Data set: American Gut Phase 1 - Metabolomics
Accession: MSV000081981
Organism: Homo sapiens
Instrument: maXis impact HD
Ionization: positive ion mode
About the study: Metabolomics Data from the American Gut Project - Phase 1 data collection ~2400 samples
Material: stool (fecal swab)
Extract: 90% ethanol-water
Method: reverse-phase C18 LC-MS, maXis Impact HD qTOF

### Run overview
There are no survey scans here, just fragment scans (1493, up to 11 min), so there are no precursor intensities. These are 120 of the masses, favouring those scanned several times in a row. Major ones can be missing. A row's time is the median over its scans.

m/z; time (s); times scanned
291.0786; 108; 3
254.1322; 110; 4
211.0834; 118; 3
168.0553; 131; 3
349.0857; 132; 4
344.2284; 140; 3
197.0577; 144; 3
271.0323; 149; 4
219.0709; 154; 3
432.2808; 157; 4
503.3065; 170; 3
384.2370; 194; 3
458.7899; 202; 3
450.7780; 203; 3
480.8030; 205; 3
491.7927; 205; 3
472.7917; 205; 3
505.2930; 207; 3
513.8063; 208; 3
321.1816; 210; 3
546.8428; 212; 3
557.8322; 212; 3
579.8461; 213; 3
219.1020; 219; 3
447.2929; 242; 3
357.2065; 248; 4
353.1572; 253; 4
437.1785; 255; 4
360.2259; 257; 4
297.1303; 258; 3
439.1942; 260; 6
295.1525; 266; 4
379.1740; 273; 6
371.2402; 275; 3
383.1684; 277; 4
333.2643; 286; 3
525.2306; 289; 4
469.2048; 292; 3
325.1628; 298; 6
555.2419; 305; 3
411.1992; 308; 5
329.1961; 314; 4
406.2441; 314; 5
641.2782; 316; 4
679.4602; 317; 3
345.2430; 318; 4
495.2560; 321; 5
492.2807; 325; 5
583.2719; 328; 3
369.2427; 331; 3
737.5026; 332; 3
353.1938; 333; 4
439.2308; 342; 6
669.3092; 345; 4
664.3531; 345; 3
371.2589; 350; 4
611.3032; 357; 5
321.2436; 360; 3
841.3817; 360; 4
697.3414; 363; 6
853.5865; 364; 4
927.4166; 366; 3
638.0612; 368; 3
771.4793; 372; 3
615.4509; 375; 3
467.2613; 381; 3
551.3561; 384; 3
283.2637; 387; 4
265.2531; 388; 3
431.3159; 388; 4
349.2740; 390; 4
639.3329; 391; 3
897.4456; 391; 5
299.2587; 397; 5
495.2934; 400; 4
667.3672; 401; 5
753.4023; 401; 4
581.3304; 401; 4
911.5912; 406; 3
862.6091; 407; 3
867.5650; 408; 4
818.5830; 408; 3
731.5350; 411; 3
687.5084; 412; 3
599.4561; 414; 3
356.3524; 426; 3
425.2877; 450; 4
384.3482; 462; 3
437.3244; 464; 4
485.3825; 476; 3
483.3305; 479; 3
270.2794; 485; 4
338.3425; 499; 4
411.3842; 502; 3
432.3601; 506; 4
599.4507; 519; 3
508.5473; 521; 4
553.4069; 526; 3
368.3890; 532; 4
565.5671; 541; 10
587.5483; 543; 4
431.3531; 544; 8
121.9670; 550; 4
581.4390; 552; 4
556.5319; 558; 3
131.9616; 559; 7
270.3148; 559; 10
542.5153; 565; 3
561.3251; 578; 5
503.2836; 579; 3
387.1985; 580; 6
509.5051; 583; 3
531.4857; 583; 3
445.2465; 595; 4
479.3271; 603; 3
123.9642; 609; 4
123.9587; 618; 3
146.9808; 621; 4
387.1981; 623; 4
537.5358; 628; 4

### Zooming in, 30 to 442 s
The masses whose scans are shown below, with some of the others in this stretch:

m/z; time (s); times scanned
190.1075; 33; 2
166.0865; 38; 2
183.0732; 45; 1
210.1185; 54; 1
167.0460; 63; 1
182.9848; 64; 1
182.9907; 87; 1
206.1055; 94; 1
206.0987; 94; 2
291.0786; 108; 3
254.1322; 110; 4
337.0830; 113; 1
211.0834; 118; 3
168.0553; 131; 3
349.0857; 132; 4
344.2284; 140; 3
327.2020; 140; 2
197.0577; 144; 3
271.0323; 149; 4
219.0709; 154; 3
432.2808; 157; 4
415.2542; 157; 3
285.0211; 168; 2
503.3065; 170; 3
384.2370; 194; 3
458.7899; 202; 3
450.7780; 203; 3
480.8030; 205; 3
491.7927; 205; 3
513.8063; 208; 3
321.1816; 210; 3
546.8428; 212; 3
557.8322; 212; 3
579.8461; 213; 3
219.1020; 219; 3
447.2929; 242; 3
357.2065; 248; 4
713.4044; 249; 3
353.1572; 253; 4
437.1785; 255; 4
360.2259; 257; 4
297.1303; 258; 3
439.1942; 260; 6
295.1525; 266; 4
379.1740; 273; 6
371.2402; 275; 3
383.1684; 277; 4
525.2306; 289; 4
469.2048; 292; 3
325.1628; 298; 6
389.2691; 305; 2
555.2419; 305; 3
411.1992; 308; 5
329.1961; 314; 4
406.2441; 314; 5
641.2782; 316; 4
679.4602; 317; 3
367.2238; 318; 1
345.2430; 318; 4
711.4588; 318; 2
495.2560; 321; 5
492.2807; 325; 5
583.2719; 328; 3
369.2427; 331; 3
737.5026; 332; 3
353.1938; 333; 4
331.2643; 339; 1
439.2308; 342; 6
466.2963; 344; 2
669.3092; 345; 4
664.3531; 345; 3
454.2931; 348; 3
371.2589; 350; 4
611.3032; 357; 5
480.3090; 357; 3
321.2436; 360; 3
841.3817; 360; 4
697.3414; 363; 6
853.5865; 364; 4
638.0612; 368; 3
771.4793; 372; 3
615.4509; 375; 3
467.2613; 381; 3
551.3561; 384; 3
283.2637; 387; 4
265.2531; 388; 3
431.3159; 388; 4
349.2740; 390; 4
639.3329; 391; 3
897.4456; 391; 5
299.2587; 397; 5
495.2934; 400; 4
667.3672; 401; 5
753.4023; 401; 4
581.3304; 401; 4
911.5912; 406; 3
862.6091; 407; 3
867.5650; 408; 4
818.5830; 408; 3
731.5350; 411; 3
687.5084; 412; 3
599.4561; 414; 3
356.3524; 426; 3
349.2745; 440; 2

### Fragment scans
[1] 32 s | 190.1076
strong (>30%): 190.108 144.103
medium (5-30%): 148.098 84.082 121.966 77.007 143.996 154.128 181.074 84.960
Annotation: Composition C8H16NO4+; not identified further. A better scan would help confirm this.

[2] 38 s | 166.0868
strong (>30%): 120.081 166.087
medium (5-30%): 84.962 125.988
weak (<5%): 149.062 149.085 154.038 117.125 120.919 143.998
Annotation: Likely Phenylalanine, NC(Cc1ccccc1)C(=O)O (C9H11NO2, [M+H]+). A better scan would help confirm this.
Possible structures for C9H11NO2 [M+H]+ (probability):
- Phenylalanine, NC(Cc1ccccc1)C(=O)O (78%)
- something else (22%)

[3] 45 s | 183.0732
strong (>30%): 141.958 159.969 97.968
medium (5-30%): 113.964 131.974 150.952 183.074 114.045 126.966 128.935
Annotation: Likely inorganic or metal-containing ion.

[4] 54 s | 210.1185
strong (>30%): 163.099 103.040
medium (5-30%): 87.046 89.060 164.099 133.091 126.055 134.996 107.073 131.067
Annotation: Unknown.

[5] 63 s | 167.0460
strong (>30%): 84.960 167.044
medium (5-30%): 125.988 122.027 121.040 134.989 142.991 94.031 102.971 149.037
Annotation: Probably not a sample metabolite as such: calcium adduct ion, CaCH11N4O3+.

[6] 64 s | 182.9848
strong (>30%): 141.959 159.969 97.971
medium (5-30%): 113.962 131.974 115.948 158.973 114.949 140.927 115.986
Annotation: Likely inorganic or metal-containing ion.

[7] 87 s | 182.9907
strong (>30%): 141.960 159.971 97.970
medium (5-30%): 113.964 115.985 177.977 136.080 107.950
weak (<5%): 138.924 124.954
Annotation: Likely inorganic or metal-containing ion.

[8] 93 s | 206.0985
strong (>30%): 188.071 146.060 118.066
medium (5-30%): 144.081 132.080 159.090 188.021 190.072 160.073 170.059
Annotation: By mass alone: 144.081 C10H10N+, 132.080 C9H10N+, 118.066 C8H8N+.

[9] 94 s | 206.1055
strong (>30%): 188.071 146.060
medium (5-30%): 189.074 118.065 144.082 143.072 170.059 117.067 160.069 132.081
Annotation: By mass alone: 132.081 C9H10N+.

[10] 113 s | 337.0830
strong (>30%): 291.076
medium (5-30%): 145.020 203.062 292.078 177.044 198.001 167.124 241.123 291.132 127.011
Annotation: Best ion formula, uncertain: C18H13N2O5+. A better scan would help confirm this.

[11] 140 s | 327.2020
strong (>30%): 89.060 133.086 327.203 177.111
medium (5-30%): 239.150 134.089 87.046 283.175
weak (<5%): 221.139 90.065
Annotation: Composition C14H31O8+; not identified further. Likely class: Organooxygen compounds.

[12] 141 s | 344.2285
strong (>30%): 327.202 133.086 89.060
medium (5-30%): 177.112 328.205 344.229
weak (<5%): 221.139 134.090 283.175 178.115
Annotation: C14H30O8, seen as [M+NH4]+; assigned to heptaethylene glycol, OCCOCCOCCOCCOCCOCCOCCO. Likely class: Organooxygen compounds.
Possible structures for C14H30O8 [M+NH4]+ (probability):
- heptaethylene glycol, OCCOCCOCCOCCOCCOCCOCCO (97%)
- something else (3%)

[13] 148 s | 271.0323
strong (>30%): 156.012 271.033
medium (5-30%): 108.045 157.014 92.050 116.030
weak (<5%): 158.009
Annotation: sulfamethizole, C9H10N4O2S2, [M+H]+, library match (level 2). SMILES Cc1nnc(NS(=O)(=O)c2ccc(N)cc2)s1. Compound class: Benzenoids / Benzene and substituted derivatives.

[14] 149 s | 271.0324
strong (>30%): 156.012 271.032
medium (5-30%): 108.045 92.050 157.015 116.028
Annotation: Neutral formula C9H10N4O2S2 ([M+H]+); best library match sulfamethizole, SMILES Cc1nnc(NS(=O)(=O)c2ccc(N)cc2)s1.

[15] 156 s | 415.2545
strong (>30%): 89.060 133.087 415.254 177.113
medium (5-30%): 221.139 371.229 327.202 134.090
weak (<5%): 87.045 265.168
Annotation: Level 2: Nonaethylene glycol | C18H38O10 | [M+H]+ | OCCOCCOCCOCCOCCOCCOCCOCCOCCO

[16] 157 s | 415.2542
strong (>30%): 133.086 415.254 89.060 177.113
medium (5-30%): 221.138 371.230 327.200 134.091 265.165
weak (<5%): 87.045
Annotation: Nonaethylene glycol, C18H38O10, [M+H]+, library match (level 2). SMILES OCCOCCOCCOCCOCCOCCOCCOCCOCCO

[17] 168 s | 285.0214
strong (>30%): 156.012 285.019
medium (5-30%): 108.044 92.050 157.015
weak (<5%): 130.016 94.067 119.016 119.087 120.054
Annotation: Tentative: Sulfachloropyridazine (C10H9ClN4O2S, [M+H]+), Nc1ccc(S(=O)(=O)Nc2ccc(Cl)nn2)cc1, or a close isomer. Alternative with the same formula: Sulfaclozine (Nc1ccc(S(=O)(=O)Nc2cncc(Cl)n2)cc1). Compound class: Benzenoids / Benzene and substituted derivatives.

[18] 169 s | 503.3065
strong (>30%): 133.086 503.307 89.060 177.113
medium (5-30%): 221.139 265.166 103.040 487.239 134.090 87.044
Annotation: undecaethylene glycol, C22H46O12, [M+H]+, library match (level 2). SMILES OCCOCCOCCOCCOCCOCCOCCOCCOCCOCCOCCO

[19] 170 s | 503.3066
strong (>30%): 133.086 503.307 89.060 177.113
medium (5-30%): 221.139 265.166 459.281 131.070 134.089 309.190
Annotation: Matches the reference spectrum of undecaethylene glycol. Formula C22H46O12, ion [M+H]+, structure OCCOCCOCCOCCOCCOCCOCCOCCOCCOCCOCCO.

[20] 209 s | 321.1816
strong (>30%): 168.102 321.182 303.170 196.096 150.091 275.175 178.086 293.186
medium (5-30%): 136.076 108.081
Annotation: Ion C17H25N2O4+, likely [M+H]+ of C17H24N2O4; structure open.

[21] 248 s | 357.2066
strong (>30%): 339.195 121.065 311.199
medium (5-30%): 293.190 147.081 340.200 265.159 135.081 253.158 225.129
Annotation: Ion C22H29O4+, likely [M+H]+ of C22H28O4; structure open.
Possible structures for C22H28O4 [M+H]+ (probability):
- CC(C(=O)O)C1CCC2C3CCC4=CC(=O)C=CC4(C)C3C(=O)CC12C (8%)
- CC1CC2C3CCC4=CC(=O)C=CC4(C)C3CCC2(C)C1C(=O)C(=O)O (5%)
- CC(C(=O)O)C1CCC2C3CCC4=CC(=O)C=CC4(C)C3CC(=O)C12C (in silico) (5%)
- CC1CC2C3CCC4=CC(=O)C=CC4(C)C34OC4CC2(C)C1C(=O)CO (4%)
- something else (78%)

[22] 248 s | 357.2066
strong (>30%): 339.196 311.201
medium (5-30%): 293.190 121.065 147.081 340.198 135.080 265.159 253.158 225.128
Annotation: Ion C22H29O4+, likely [M+H]+ of C22H28O4; structure open.
Possible structures for C22H28O4 [M+H]+ (probability):
- CC(C(=O)O)C1CCC2C3CCC4=CC(=O)C=CC4(C)C3C(=O)CC12C (8%)
- CC1CC2C3CCC4=CC(=O)C=CC4(C)C3CCC2(C)C1C(=O)C(=O)O (5%)
- CC(C(=O)O)C1CCC2C3CCC4=CC(=O)C=CC4(C)C3CC(=O)C12C (in silico) (5%)
- CC1CC2C3CCC4=CC(=O)C=CC4(C)C34OC4CC2(C)C1C(=O)CO (4%)
- something else (78%)

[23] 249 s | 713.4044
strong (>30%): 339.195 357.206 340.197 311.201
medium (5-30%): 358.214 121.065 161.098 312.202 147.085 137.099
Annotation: Elutes with scan 21, and the two masses fit one molecule, C22H28O4, as [M+H]+ there and [2M+H]+ here. The ion is then C44H57O8+.

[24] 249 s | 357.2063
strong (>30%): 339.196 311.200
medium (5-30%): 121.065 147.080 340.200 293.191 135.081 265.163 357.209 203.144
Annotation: Ion C22H29O4+, likely [M+H]+ of C22H28O4; structure open. Likely class: Steroids and steroid derivatives.
Possible structures for C22H28O4 [M+H]+ (probability):
- CC(C(=O)O)C1CCC2C3CCC4=CC(=O)C=CC4(C)C3C(=O)CC12C (8%)
- CC1CC2C3CCC4=CC(=O)C=CC4(C)C3CCC2(C)C1C(=O)C(=O)O (5%)
- CC(C(=O)O)C1CCC2C3CCC4=CC(=O)C=CC4(C)C3CC(=O)C12C (in silico) (5%)
- CC1CC2C3CCC4=CC(=O)C=CC4(C)C34OC4CC2(C)C1C(=O)CO (4%)
- something else (78%)

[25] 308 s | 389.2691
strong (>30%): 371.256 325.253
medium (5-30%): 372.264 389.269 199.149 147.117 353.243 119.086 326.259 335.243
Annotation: Composition C24H37O4+; not identified further.

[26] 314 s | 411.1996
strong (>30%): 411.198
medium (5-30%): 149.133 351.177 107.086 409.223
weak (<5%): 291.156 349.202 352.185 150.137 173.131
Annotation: Ion C19H32NaO8+, likely [M+Na]+ of C19H32O8; structure open. Likely class: Carboxylic acids and derivatives.

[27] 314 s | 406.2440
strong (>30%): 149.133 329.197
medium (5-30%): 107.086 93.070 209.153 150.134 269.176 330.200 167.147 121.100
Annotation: Ion C19H36NO8+, likely [M+NH4]+ of C19H32O8; structure open. Likely class: Carboxylic acids and derivatives.

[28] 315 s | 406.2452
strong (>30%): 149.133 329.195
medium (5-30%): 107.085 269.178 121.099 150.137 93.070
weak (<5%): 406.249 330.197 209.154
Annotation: Ion C19H36NO8+, likely [M+NH4]+ of C19H32O8; structure open. Likely class: Carboxylic acids and derivatives.

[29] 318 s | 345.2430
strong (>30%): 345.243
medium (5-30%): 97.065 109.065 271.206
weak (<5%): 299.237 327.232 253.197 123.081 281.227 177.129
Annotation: Composition C22H33O3+; not identified further.

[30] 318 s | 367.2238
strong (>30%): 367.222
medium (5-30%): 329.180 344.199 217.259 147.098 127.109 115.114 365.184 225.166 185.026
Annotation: Composition C22H32NaO3+; not identified further. This ion alone may not settle the call.

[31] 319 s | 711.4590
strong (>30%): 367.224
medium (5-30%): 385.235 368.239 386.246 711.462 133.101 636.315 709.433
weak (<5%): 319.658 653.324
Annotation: Tentatively 3-oxo-23,24-bisnor-4-cholenoate, CC(C(=O)O)C1CCC2C3CCC4=CC(=O)CCC4(C)C3CCC12C (C22H32O3, [2M+Na]+). Likely class: Steroids and steroid derivatives. This ion alone may not settle the call.

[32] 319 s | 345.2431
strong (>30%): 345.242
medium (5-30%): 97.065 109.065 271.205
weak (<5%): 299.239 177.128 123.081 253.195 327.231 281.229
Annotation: Comes out with scan 31, and together they fit one molecule, C22H32O3, as [2M+Na]+ there and [M+H]+ here. The ion is then C22H33O3+.

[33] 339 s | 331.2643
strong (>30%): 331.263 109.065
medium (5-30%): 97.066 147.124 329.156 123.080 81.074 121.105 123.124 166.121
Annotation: Composition C22H35O2+; not identified further.

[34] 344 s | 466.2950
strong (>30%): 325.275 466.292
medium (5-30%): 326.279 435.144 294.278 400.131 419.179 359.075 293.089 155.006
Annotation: lysophosphatidylethanolamine; LPE 17:1; C22H44NO7P; [M+H]+.

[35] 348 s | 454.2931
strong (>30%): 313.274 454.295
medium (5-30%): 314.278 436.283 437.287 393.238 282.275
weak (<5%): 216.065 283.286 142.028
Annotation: LPE 16:0, C21H44NO7P, [M+H]+; lysophosphatidylethanolamine by its class-specific fragments. The spectrum gives chain length, not branching or attachment site.

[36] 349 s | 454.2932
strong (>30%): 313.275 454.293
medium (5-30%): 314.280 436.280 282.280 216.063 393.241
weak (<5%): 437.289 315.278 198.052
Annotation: Lipid: LPE 16:0 (C21H44NO7P, [M+H]+).

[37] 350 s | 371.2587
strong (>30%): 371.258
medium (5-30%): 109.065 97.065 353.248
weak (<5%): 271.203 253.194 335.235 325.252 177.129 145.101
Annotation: Composition C24H35O3+; not identified further. Likely class: Steroids and steroid derivatives.

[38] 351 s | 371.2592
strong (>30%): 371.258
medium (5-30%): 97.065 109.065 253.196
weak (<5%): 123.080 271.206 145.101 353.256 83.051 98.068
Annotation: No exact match. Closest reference: 16-dehydroprogesterone, CC(=O)C1=CCC2C3CC=C4CC(=O)CCC4(C)C3CCC12C ([M+H]+ 313.2162), shifted by +58.0419 (+C3H6O). Likely C24H34O3, observed as [M+H]+. The scaffold is a hypothesis.

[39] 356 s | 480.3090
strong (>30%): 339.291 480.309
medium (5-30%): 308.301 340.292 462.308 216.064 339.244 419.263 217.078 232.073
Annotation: LPE 18:1, C23H46NO7P, [M+H]+; lysophosphatidylethanolamine by its class-specific fragments.

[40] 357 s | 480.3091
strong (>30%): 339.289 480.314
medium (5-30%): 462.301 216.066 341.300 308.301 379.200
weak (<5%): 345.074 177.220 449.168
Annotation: [M+H]+ of LPE 18:1, C23H46NO7P (rule-based lipid annotation).

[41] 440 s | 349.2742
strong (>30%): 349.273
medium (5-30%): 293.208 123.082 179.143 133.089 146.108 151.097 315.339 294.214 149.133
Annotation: Best ion formula, uncertain: C22H37O3+. A better scan would help confirm this.

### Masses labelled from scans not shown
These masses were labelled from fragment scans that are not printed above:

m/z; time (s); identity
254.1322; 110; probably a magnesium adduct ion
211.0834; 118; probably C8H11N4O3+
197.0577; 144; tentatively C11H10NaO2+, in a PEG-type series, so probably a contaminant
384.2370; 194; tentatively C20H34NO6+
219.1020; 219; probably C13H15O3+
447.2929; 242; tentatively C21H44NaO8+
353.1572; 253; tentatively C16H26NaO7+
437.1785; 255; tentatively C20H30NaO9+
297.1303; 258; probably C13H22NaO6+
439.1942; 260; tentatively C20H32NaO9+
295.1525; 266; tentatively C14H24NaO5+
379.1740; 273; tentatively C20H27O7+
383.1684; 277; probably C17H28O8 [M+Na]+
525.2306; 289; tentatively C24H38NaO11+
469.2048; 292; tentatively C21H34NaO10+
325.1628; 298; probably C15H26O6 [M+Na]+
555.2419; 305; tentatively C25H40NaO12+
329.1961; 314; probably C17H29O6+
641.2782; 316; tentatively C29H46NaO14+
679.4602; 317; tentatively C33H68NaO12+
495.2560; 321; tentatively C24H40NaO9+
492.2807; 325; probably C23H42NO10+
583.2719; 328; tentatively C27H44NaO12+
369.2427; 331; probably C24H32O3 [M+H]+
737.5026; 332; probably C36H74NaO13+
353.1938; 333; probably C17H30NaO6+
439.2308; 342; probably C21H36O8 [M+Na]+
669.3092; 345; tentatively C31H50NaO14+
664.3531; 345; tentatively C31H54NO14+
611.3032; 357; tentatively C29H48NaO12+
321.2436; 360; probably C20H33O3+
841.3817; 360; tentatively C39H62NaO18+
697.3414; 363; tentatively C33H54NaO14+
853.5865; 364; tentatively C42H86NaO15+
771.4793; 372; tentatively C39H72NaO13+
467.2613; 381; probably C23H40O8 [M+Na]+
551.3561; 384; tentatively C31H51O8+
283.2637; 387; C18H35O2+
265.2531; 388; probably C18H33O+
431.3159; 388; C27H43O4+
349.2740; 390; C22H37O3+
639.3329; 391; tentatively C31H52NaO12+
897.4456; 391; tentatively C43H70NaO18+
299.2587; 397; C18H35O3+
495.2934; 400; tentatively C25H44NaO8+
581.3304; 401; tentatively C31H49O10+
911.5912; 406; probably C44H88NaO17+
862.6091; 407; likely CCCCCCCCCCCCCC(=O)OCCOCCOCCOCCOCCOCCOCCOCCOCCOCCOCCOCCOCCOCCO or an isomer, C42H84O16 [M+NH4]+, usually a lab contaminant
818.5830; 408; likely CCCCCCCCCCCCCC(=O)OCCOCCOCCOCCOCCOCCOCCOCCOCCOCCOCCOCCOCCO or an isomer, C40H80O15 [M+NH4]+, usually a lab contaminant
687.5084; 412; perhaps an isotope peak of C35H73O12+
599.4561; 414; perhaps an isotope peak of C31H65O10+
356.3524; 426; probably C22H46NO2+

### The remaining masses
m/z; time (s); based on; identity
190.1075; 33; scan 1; probably C8H16NO4+
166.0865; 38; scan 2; likely Phenylalanine, C9H11NO2 [M+H]+
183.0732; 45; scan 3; probably an inorganic or metal-containing ion
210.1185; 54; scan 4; unknown
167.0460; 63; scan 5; probably a calcium adduct ion
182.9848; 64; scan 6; probably an inorganic or metal-containing ion
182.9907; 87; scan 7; probably an inorganic or metal-containing ion
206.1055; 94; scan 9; unknown
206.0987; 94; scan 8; unknown
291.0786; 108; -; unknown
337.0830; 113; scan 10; tentatively C18H13N2O5+
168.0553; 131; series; probably an ethoxylated polymer, one of a series 44.026 Da apart in neutral mass
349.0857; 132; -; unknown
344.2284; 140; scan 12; heptaethylene glycol, C14H30O8 [M+NH4]+, usually a lab contaminant
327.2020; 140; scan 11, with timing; probably [M+H]+ of the molecule that gives 344.2284 (heptaethylene glycol), usually a lab contaminant
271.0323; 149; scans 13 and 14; putatively sulfamethizole, C9H10N4O2S2 [M+H]+, often an added standard
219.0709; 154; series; probably an ethoxylated polymer, one of a series 44.026 Da apart in neutral mass
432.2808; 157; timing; probably [M+NH4]+ of the molecule that gives 415.2542 (putatively Nonaethylene glycol), usually a lab contaminant
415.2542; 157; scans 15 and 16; putatively Nonaethylene glycol, C18H38O10 [M+H]+, usually a lab contaminant
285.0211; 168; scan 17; tentatively Sulfachloropyridazine or an isomer, C10H9ClN4O2S [M+H]+, often an added standard
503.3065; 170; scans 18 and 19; putatively undecaethylene glycol, C22H46O12 [M+H]+, usually a lab contaminant
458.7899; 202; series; probably an ethoxylated polymer, one of a series 44.026 Da apart in neutral mass
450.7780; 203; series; probably an ethoxylated polymer, one of a series 44.026 Da apart in neutral mass
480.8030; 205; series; probably an ethoxylated polymer, one of a series 44.026 Da apart in neutral mass
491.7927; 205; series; probably an ethoxylated polymer, one of a series 44.026 Da apart in neutral mass
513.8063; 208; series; probably an ethoxylated polymer, one of a series 44.026 Da apart in neutral mass
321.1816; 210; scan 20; probably C17H24N2O4 [M+H]+
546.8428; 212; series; probably an ethoxylated polymer, one of a series 44.026 Da apart in neutral mass
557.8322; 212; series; probably an ethoxylated polymer, one of a series 44.026 Da apart in neutral mass
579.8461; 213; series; probably an ethoxylated polymer, one of a series 44.026 Da apart in neutral mass
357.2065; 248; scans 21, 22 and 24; probably C22H28O4 [M+H]+
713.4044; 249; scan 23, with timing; probably [2M+H]+ of the molecule that gives 357.2065 (C22H28O4)
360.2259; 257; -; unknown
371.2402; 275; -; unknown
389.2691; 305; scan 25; C24H37O4+
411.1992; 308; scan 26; probably C19H32O8 [M+Na]+
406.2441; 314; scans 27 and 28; probably C19H32O8 [M+NH4]+
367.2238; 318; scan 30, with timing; probably [M+Na]+ of the molecule that gives 711.4588 (tentatively 3-oxo-23,24-bisnor-4-cholenoate)
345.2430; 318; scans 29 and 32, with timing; probably [M+H]+ of the molecule that gives 711.4588 (tentatively 3-oxo-23,24-bisnor-4-cholenoate)
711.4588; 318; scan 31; tentatively 3-oxo-23,24-bisnor-4-cholenoate, C22H32O3 [2M+Na]+
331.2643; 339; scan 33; probably C22H35O2+
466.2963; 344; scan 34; LPE 17:1, C22H44NO7P [M+H]+
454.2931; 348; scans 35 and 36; LPE 16:0, C21H44NO7P [M+H]+
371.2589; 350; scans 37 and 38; probably C24H34O3 [M+H]+
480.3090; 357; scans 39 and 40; LPE 18:1, C23H46NO7P [M+H]+
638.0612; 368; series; probably an ethoxylated polymer, one of a series 44.026 Da apart in neutral mass
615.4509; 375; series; probably an ethoxylated polymer, one of a series 44.026 Da apart in neutral mass
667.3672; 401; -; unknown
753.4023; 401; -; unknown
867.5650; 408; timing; probably [M+Na]+ of the molecule that gives 862.6091 (C42H84O16), usually a lab contaminant
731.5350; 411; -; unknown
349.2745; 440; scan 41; tentatively C22H37O3+

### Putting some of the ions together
- At 140 s, 2 masses probably come from one molecule, heptaethylene glycol (C14H30O8), usually a lab contaminant: 344.2284 [M+NH4]+ and 327.2020 [M+H]+.
- At 157 s, 2 masses probably come from one molecule, putatively Nonaethylene glycol (C18H38O10), usually a lab contaminant: 415.2542 [M+H]+ and 432.2808 [M+NH4]+.
- At 248 s, 2 masses probably come from one molecule, C22H28O4: 357.2065 [M+H]+ and 713.4044 [2M+H]+.
- At 318 s, 3 masses probably come from one molecule, tentatively 3-oxo-23,24-bisnor-4-cholenoate (C22H32O3): 711.4588 [2M+Na]+, 345.2430 [M+H]+ and 367.2238 [M+Na]+.
- At 407 s, 2 masses probably come from one molecule, likely CCCCCCCCCCCCCC(=O)OCCOCCOCCOCCOCCOCCOCCOCCOCCOCCOCCOCCOCCOCCO or an isomer (C42H84O16), usually a lab contaminant: 862.6091 [M+NH4]+ and 867.5650 [M+Na]+.